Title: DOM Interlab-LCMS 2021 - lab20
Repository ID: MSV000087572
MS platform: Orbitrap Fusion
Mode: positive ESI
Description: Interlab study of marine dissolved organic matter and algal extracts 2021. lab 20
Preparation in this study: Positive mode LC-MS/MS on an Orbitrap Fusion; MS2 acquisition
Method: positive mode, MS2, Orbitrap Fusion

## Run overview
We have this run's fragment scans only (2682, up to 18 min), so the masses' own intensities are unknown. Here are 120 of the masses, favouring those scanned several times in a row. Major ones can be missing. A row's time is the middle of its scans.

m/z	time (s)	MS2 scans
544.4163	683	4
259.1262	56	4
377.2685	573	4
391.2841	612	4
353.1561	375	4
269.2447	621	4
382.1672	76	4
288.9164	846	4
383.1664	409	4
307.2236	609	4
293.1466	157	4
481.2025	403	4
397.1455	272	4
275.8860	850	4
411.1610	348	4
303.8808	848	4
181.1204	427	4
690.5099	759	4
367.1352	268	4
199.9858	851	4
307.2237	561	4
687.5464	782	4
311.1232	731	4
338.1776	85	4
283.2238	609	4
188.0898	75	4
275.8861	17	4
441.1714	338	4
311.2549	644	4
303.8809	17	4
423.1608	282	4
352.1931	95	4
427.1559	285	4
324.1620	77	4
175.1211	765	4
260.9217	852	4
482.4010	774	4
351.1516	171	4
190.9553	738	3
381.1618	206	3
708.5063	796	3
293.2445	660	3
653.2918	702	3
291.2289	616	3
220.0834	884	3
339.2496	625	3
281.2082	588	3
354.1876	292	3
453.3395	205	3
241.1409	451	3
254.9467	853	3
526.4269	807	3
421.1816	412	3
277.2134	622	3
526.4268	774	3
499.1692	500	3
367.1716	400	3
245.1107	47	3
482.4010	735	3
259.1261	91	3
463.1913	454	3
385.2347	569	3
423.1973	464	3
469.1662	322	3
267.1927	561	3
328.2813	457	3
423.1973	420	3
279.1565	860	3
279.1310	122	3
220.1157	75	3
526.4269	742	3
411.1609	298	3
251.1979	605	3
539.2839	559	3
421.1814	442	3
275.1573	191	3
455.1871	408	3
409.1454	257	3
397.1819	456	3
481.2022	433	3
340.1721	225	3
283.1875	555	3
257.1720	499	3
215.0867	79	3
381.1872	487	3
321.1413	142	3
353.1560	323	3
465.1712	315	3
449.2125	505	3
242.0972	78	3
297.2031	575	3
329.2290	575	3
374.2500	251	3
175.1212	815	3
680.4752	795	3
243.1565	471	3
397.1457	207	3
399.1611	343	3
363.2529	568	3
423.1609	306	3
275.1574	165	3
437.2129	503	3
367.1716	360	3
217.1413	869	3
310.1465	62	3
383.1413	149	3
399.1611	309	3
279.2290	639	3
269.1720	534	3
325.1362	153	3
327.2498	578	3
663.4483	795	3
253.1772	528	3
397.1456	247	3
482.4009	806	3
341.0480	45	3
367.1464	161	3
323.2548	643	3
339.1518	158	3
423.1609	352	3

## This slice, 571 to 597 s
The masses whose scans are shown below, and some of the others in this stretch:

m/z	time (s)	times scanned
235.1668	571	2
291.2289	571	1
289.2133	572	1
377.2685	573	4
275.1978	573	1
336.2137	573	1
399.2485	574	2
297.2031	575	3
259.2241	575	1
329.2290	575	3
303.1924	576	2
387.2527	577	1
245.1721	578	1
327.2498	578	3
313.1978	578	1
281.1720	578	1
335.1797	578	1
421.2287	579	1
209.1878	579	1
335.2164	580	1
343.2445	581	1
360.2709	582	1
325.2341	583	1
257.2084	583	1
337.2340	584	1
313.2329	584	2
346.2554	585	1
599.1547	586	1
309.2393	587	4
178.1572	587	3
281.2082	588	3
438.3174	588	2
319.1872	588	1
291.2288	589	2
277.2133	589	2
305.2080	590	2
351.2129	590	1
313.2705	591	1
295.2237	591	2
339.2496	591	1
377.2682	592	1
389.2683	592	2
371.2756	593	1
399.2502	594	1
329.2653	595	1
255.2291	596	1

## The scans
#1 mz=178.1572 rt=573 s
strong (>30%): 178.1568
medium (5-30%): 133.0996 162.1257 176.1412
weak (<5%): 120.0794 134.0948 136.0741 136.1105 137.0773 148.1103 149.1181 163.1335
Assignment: Ion C12H20N+, likely [M+H]+ of C12H19N; structure open.
Candidates for C12H19N [M+H]+, with the chance of each: 2,6-Diisopropylaniline, CC(C)c1cccc(C(C)C)c1N: 31%; none of these: 69%
Peaks: m/z 178.1568 C12H20N+ (precursor); m/z 162.1257 C11H16N+ loss of CH4; m/z 149.1181 C10H15N+•; m/z 148.1103 C10H14N+ loss of C2H6; m/z 136.1105 C9H14N+ loss of C3H6; m/z 134.0948 C9H12N+ loss of C3H8; m/z 133.0996 C10H13+ loss of C2H7N; m/z 120.0794 C8H10N+ loss of C4H10

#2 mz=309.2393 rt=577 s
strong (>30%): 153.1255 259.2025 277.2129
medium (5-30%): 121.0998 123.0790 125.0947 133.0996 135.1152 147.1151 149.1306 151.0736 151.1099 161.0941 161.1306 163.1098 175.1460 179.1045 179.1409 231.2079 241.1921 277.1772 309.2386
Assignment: The ion is C19H33O3+. Class: Fatty Acyls.
Peaks: m/z 309.2386 C19H33O3+ (precursor); m/z 277.2129 C18H29O2+ loss of CH4O; m/z 259.2025 C18H27O+; m/z 241.1921 C18H25+; m/z 231.2079 C17H27+ loss of C2H6O3; m/z 179.1409 C12H19O+; m/z 179.1045 C11H15O2+; m/z 175.1460 C13H19+; m/z 163.1098 C11H15O+; m/z 161.1306 C12H17+; m/z 161.0941 C11H13O+; m/z 153.1255 C10H17O+; m/z 151.1099 C10H15O+; m/z 151.0736 C9H11O2+; m/z 149.1306 C11H17+; m/z 147.1151 C11H15+; m/z 135.1152 C10H15+; m/z 133.0996 C10H13+; m/z 125.0947 C8H13O+; m/z 123.0790 C8H11O+; m/z 121.0998 C9H13+

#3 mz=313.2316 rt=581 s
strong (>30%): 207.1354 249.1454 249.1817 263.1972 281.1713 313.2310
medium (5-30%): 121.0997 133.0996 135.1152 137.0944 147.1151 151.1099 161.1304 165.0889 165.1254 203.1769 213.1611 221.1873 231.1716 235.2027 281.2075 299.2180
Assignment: No confident match or formula.

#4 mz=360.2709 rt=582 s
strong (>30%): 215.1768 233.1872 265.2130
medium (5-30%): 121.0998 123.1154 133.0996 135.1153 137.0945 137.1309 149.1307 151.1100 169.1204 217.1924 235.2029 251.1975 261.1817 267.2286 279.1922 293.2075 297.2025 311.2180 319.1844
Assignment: The ion is C19H38NO5+.
Peaks: m/z 311.2180 C18H31O4+; m/z 297.2025 C17H29O4+; m/z 293.2075 C18H29O3+; m/z 279.1922 C17H27O3+; m/z 267.2286 C17H31O2+ loss of C2H7NO3; m/z 265.2130 C17H29O2+; m/z 261.1817 C17H25O2+; m/z 251.1975 C16H27O2+; m/z 235.2029 C16H27O+; m/z 233.1872 C16H25O+; m/z 217.1924 C16H25+; m/z 215.1768 C16H23+; m/z 169.1204 C10H17O2+; m/z 151.1100 C10H15O+; m/z 149.1307 C11H17+; m/z 137.1309 C10H17+; m/z 137.0945 C9H13O+; m/z 135.1153 C10H15+; m/z 133.0996 C10H13+; m/z 123.1154 C9H15+; m/z 121.0998 C9H13+

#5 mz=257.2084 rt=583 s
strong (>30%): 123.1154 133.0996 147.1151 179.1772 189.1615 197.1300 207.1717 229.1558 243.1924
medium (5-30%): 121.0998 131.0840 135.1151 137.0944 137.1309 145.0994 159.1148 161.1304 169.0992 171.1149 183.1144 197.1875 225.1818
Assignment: Ion C15H29O3+, likely [M+H]+ of C15H28O3; structure open.
Peaks: m/z 243.1924 C14H27O3+ loss of CH2; m/z 225.1818 C14H25O2+ loss of CH4O; m/z 207.1717 C14H23O+; m/z 197.1875 C13H25O+ loss of C2H4O2; m/z 189.1615 C14H21+; m/z 179.1772 C13H23+ loss of C2H6O3; m/z 161.1304 C12H17+; m/z 159.1148 C12H15+; m/z 137.1309 C10H17+; m/z 137.0944 C9H13O+; m/z 135.1151 C10H15+; m/z 133.0996 C10H13+; m/z 131.0840 C10H11+; m/z 123.1154 C9H15+; m/z 121.0998 C9H13+

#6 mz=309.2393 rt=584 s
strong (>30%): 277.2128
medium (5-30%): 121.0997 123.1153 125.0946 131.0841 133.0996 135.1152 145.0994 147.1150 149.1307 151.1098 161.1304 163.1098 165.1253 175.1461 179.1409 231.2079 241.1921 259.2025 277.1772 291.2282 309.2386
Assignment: The ion is C19H33O3+.
Peaks: m/z 309.2386 C19H33O3+ (precursor); m/z 291.2282 C19H31O2+ loss of H2O; m/z 277.2128 C18H29O2+ loss of CH4O; m/z 259.2025 C18H27O+; m/z 241.1921 C18H25+; m/z 231.2079 C17H27+ loss of C2H6O3; m/z 179.1409 C12H19O+; m/z 175.1461 C13H19+; m/z 165.1253 C11H17O+; m/z 163.1098 C11H15O+; m/z 161.1304 C12H17+; m/z 151.1098 C10H15O+; m/z 149.1307 C11H17+; m/z 147.1150 C11H15+; m/z 145.0994 C11H13+; m/z 135.1152 C10H15+; m/z 133.0996 C10H13+; m/z 131.0841 C10H11+; m/z 125.0946 C8H13O+; m/z 123.1153 C9H15+; m/z 121.0997 C9H13+

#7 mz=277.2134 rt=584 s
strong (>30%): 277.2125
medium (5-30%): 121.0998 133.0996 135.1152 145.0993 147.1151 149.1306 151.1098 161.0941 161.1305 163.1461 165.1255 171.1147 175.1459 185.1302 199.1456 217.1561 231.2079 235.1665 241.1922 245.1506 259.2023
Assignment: The ion is C18H29O2+.
Peaks: m/z 277.2125 C18H29O2+ (precursor); m/z 259.2023 C18H27O+ loss of H2O; m/z 241.1922 C18H25+ loss of 2 H2O; m/z 235.1665 C15H23O2+ loss of C3H6; m/z 231.2079 C17H27+ loss of CH2O2; m/z 217.1561 C15H21O+ loss of C3H8O; m/z 199.1456 C15H19+; m/z 175.1459 C13H19+; m/z 165.1255 C11H17O+; m/z 163.1461 C12H19+; m/z 161.1305 C12H17+; m/z 161.0941 C11H13O+; m/z 151.1098 C10H15O+; m/z 149.1306 C11H17+; m/z 147.1151 C11H15+; m/z 145.0993 C11H13+; m/z 135.1152 C10H15+; m/z 133.0996 C10H13+; m/z 121.0998 C9H13+

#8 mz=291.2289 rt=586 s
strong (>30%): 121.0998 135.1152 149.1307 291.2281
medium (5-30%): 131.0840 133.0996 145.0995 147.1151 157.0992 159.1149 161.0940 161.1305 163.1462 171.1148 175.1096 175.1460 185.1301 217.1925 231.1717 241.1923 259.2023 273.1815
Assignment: The ion is C19H31O2+.
Peaks: m/z 291.2281 C19H31O2+ (precursor); m/z 259.2023 C18H27O+ loss of CH4O; m/z 241.1923 C18H25+; m/z 231.1717 C16H23O+ loss of C3H8O; m/z 217.1925 C16H25+ loss of C3H6O2; m/z 175.1460 C13H19+; m/z 175.1096 C12H15O+; m/z 163.1462 C12H19+; m/z 161.1305 C12H17+; m/z 161.0940 C11H13O+; m/z 159.1149 C12H15+; m/z 157.0992 C12H13+; m/z 149.1307 C11H17+; m/z 147.1151 C11H15+; m/z 145.0995 C11H13+; m/z 135.1152 C10H15+; m/z 133.0996 C10H13+; m/z 131.0840 C10H11+; m/z 121.0998 C9H13+

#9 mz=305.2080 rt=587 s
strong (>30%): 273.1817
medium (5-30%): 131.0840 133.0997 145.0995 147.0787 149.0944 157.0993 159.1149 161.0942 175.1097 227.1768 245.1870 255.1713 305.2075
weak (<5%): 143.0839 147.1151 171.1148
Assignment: The ion is C19H29O3+.
Peaks: m/z 305.2075 C19H29O3+ (precursor); m/z 273.1817 C18H25O2+ loss of CH4O; m/z 255.1713 C18H23O+; m/z 245.1870 C17H25O+ loss of C2H4O2; m/z 227.1768 C17H23+ loss of C2H6O3; m/z 175.1097 C12H15O+; m/z 171.1148 C13H15+; m/z 161.0942 C11H13O+; m/z 159.1149 C12H15+; m/z 157.0993 C12H13+; m/z 149.0944 C10H13O+; m/z 147.1151 C11H15+; m/z 147.0787 C10H11O+; m/z 145.0995 C11H13+; m/z 143.0839 C11H11+; m/z 133.0997 C10H13+; m/z 131.0840 C10H11+

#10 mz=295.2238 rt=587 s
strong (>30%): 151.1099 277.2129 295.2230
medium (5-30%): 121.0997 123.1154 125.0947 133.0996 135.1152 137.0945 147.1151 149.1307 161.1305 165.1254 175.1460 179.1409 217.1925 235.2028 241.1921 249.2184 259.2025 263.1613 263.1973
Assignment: The ion is C18H31O3+.
Peaks: m/z 295.2230 C18H31O3+ (precursor); m/z 277.2129 C18H29O2+ loss of H2O; m/z 263.1973 C17H27O2+ loss of CH4O; m/z 259.2025 C18H27O+ loss of 2 H2O; m/z 249.2184 C17H29O+ loss of CH2O2; m/z 241.1921 C18H25+ loss of 3 H2O; m/z 235.2028 C16H27O+ loss of C2H4O2; m/z 217.1925 C16H25+ loss of C2H6O3; m/z 179.1409 C12H19O+; m/z 175.1460 C13H19+; m/z 165.1254 C11H17O+; m/z 161.1305 C12H17+; m/z 151.1099 C10H15O+; m/z 149.1307 C11H17+; m/z 147.1151 C11H15+; m/z 137.0945 C9H13O+; m/z 135.1152 C10H15+; m/z 133.0996 C10H13+; m/z 125.0947 C8H13O+; m/z 123.1154 C9H15+; m/z 121.0997 C9H13+

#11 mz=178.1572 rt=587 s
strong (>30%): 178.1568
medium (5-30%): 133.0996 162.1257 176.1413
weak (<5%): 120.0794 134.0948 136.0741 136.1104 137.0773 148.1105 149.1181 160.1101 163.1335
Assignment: Ion C12H20N+, likely [M+H]+ of C12H19N; structure open.
Candidates for C12H19N [M+H]+, with the chance of each: 2,6-Diisopropylaniline, CC(C)c1cccc(C(C)C)c1N: 31%; none of these: 69%
Peaks: m/z 178.1568 C12H20N+ (precursor); m/z 163.1335 C11H17N+•; m/z 162.1257 C11H16N+ loss of CH4; m/z 149.1181 C10H15N+•; m/z 148.1105 C10H14N+ loss of C2H6; m/z 136.1104 C9H14N+ loss of C3H6; m/z 134.0948 C9H12N+ loss of C3H8; m/z 133.0996 C10H13+ loss of C2H7N; m/z 120.0794 C8H10N+ loss of C4H10

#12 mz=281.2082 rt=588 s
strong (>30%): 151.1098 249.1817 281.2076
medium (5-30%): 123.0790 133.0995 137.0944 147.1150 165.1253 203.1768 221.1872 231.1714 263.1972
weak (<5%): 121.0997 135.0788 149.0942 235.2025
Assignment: The ion is C17H29O3+.
Peaks: m/z 281.2076 C17H29O3+ (precursor); m/z 263.1972 C17H27O2+ loss of H2O; m/z 249.1817 C16H25O2+ loss of CH4O; m/z 235.2025 C16H27O+ loss of CH2O2; m/z 231.1714 C16H23O+; m/z 221.1872 C15H25O+ loss of C2H4O2; m/z 203.1768 C15H23+ loss of C2H6O3; m/z 165.1253 C11H17O+; m/z 151.1098 C10H15O+; m/z 149.0942 C10H13O+; m/z 147.1150 C11H15+; m/z 137.0944 C9H13O+; m/z 135.0788 C9H11O+; m/z 133.0995 C10H13+; m/z 123.0790 C8H11O+; m/z 121.0997 C9H13+

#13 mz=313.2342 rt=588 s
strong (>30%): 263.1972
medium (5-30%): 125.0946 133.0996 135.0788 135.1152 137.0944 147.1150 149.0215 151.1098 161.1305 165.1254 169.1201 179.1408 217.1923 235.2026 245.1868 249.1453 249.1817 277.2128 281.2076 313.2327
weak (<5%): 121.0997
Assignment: Ion C18H33O4+, likely [M+H]+ of C18H32O4; structure open.
Peaks: m/z 313.2327 C18H33O4+ (precursor); m/z 281.2076 C17H29O3+ loss of CH4O; m/z 277.2128 C18H29O2+ loss of 2 H2O; m/z 263.1972 C17H27O2+; m/z 249.1817 C16H25O2+; m/z 245.1868 C17H25O+; m/z 235.2026 C16H27O+ loss of C2H6O3; m/z 217.1923 C16H25+; m/z 179.1408 C12H19O+; m/z 169.1201 C10H17O2+; m/z 165.1254 C11H17O+; m/z 161.1305 C12H17+; m/z 151.1098 C10H15O+; m/z 147.1150 C11H15+; m/z 137.0944 C9H13O+; m/z 135.1152 C10H15+; m/z 135.0788 C9H11O+; m/z 133.0996 C10H13+; m/z 125.0946 C8H13O+; m/z 121.0997 C9H13+

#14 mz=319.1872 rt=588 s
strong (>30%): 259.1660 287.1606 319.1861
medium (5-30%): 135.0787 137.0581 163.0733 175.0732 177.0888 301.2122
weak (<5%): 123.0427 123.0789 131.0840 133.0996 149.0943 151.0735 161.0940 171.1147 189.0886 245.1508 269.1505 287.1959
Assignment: The ion is C19H27O4+.
Peaks: m/z 319.1861 C19H27O4+ (precursor); m/z 287.1606 C18H23O3+ loss of CH4O; m/z 269.1505 C18H21O2+; m/z 259.1660 C17H23O2+ loss of C2H4O2; m/z 245.1508 C16H21O2+ loss of C3H6O2; m/z 189.0886 C12H13O2+; m/z 177.0888 C11H13O2+; m/z 175.0732 C11H11O2+; m/z 171.1147 C13H15+; m/z 163.0733 C10H11O2+; m/z 161.0940 C11H13O+; m/z 151.0735 C9H11O2+; m/z 149.0943 C10H13O+; m/z 137.0581 C8H9O2+; m/z 135.0787 C9H11O+; m/z 133.0996 C10H13+; m/z 131.0840 C10H11+; m/z 123.0789 C8H11O+; m/z 123.0427 C7H7O2+

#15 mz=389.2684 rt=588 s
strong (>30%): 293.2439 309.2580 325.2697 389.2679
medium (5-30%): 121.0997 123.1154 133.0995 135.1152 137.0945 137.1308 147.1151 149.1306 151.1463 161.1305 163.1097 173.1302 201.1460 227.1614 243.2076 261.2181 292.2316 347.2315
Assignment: By mass alone: 173.1302 C13H17+, 163.1097 C11H15O+, 161.1305 C12H17+, 151.1463 C11H19+, 149.1306 C11H17+, 147.1151 C11H15+, 137.1308 C10H17+, 137.0945 C9H13O+, 135.1152 C10H15+, 133.0995 C10H13+, 123.1154 C9H15+, 121.0997 C9H13+. Formula candidates: C21H41O4S+ 0.36.

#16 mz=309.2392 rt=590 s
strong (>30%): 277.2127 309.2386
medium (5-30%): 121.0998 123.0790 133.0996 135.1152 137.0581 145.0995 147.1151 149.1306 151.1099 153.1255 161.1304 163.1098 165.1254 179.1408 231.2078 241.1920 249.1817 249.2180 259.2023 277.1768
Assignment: The ion is C19H33O3+.
Peaks: m/z 309.2386 C19H33O3+ (precursor); m/z 277.2127 C18H29O2+ loss of CH4O; m/z 259.2023 C18H27O+; m/z 249.2180 C17H29O+ loss of C2H4O2; m/z 249.1817 C16H25O2+ loss of C3H8O; m/z 241.1920 C18H25+; m/z 231.2078 C17H27+ loss of C2H6O3; m/z 179.1408 C12H19O+; m/z 165.1254 C11H17O+; m/z 163.1098 C11H15O+; m/z 161.1304 C12H17+; m/z 153.1255 C10H17O+; m/z 151.1099 C10H15O+; m/z 149.1306 C11H17+; m/z 147.1151 C11H15+; m/z 145.0995 C11H13+; m/z 137.0581 C8H9O2+; m/z 135.1152 C10H15+; m/z 133.0996 C10H13+; m/z 123.0790 C8H11O+; m/z 121.0998 C9H13+

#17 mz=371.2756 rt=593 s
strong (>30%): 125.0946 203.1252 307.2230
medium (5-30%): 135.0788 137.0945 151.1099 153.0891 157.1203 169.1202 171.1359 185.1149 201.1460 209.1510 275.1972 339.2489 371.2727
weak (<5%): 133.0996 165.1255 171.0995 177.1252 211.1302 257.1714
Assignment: Ion C21H39O5+, likely [M+H]+ of C21H38O5; structure open. Class: Fatty Acyls.
Peaks: m/z 371.2727 C21H39O5+ (precursor); m/z 339.2489 C20H35O4+ loss of CH4O; m/z 307.2230 C19H31O3+; m/z 275.1972 C18H27O2+; m/z 257.1714 C14H25O4+; m/z 211.1302 C12H19O3+; m/z 209.1510 C13H21O2+; m/z 203.1252 C10H19O4+; m/z 201.1460 C11H21O3+; m/z 185.1149 C10H17O3+; m/z 177.1252 C12H17O+; m/z 171.1359 C10H19O2+; m/z 171.0995 C9H15O3+; m/z 169.1202 C10H17O2+; m/z 165.1255 C11H17O+; m/z 157.1203 C9H17O2+; m/z 153.0891 C9H13O2+; m/z 151.1099 C10H15O+; m/z 137.0945 C9H13O+; m/z 135.0788 C9H11O+; m/z 133.0996 C10H13+; m/z 125.0946 C8H13O+

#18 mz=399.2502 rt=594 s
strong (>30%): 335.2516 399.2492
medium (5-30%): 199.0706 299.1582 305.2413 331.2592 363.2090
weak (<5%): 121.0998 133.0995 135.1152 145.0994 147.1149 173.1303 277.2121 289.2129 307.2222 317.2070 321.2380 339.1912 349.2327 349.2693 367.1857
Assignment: By mass alone: 173.1303 C13H17+, 147.1149 C11H15+, 145.0994 C11H13+, 135.1152 C10H15+, 133.0995 C10H13+, 121.0998 C9H13+.

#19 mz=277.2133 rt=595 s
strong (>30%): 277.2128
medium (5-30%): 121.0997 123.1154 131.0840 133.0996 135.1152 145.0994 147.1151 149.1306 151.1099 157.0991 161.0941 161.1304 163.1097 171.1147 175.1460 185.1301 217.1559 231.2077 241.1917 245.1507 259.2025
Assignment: The ion is C18H29O2+.
Peaks: m/z 277.2128 C18H29O2+ (precursor); m/z 259.2025 C18H27O+ loss of H2O; m/z 241.1917 C18H25+ loss of 2 H2O; m/z 231.2077 C17H27+ loss of CH2O2; m/z 217.1559 C15H21O+ loss of C3H8O; m/z 175.1460 C13H19+; m/z 163.1097 C11H15O+; m/z 161.1304 C12H17+; m/z 161.0941 C11H13O+; m/z 151.1099 C10H15O+; m/z 149.1306 C11H17+; m/z 147.1151 C11H15+; m/z 145.0994 C11H13+; m/z 135.1152 C10H15+; m/z 133.0996 C10H13+; m/z 131.0840 C10H11+; m/z 123.1154 C9H15+; m/z 121.0997 C9H13+

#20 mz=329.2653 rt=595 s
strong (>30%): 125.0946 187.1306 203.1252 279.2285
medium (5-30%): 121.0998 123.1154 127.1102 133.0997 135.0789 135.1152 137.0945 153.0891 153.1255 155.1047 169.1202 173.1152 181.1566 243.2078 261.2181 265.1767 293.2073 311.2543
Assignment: Ion C19H37O4+, likely [M+H]+ of C19H36O4; structure open.
Peaks: m/z 311.2543 C19H35O3+ loss of H2O; m/z 279.2285 C18H31O2+; m/z 261.2181 C18H29O+; m/z 243.2078 C18H27+; m/z 203.1252 C10H19O4+; m/z 187.1306 C10H19O3+; m/z 181.1566 C12H21O+; m/z 173.1152 C9H17O3+; m/z 169.1202 C10H17O2+; m/z 155.1047 C9H15O2+; m/z 153.1255 C10H17O+; m/z 153.0891 C9H13O2+; m/z 137.0945 C9H13O+; m/z 135.1152 C10H15+; m/z 135.0789 C9H11O+; m/z 133.0997 C10H13+; m/z 127.1102 C8H15O+; m/z 125.0946 C8H13O+; m/z 123.1154 C9H15+; m/z 121.0998 C9H13+

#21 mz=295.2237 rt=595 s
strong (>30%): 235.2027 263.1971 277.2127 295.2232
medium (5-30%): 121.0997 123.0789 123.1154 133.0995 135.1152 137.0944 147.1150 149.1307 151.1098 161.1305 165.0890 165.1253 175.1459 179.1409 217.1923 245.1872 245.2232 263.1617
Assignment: The ion is C18H31O3+.
Peaks: m/z 295.2232 C18H31O3+ (precursor); m/z 277.2127 C18H29O2+ loss of H2O; m/z 263.1971 C17H27O2+ loss of CH4O; m/z 245.1872 C17H25O+; m/z 235.2027 C16H27O+ loss of C2H4O2; m/z 217.1923 C16H25+ loss of C2H6O3; m/z 179.1409 C12H19O+; m/z 175.1459 C13H19+; m/z 165.1253 C11H17O+; m/z 165.0890 C10H13O2+; m/z 161.1305 C12H17+; m/z 151.1098 C10H15O+; m/z 149.1307 C11H17+; m/z 147.1150 C11H15+; m/z 137.0944 C9H13O+; m/z 135.1152 C10H15+; m/z 133.0995 C10H13+; m/z 123.1154 C9H15+; m/z 123.0789 C8H11O+; m/z 121.0997 C9H13+

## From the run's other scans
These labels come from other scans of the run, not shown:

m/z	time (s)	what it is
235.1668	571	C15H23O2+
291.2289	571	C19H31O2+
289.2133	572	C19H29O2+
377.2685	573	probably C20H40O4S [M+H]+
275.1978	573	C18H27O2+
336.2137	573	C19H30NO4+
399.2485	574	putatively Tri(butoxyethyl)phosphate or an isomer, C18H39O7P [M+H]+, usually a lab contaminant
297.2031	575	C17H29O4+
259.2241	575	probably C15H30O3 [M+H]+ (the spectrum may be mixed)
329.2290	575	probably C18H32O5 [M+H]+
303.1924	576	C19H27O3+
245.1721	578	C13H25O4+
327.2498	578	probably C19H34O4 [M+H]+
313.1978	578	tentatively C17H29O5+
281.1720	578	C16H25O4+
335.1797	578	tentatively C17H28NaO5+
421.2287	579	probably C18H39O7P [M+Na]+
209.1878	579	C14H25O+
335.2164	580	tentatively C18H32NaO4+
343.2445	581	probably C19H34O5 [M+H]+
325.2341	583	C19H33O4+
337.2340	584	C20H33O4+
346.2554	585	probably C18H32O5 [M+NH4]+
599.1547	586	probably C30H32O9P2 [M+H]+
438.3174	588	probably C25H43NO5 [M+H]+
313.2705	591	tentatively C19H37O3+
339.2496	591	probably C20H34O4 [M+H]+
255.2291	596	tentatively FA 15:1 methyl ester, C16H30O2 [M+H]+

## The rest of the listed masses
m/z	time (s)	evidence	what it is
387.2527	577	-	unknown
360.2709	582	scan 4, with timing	probably [M+NH4]+ of the molecule that gives 343.2445 (C19H34O5)
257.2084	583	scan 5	probably C15H28O3 [M+H]+
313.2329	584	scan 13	probably C18H32O4 [M+H]+
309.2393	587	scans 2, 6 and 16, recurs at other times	C19H33O3+ (perhaps background, or a peak's tail)
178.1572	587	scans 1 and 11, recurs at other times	probably C12H19N [M+H]+ (perhaps background, or a peak's tail)
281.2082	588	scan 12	C17H29O3+
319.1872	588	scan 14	C19H27O4+
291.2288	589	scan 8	C19H31O2+
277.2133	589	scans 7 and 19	C18H29O2+
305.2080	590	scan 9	C19H29O3+
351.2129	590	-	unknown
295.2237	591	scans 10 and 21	C18H31O3+
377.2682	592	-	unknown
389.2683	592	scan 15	unknown
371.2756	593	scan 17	probably C21H38O5 [M+H]+
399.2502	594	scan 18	unknown
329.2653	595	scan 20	probably C19H36O4 [M+H]+

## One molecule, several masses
- At 581 s, 2 masses probably come from one molecule, C19H34O5: 343.2445 [M+H]+ and 360.2709 [M+NH4]+.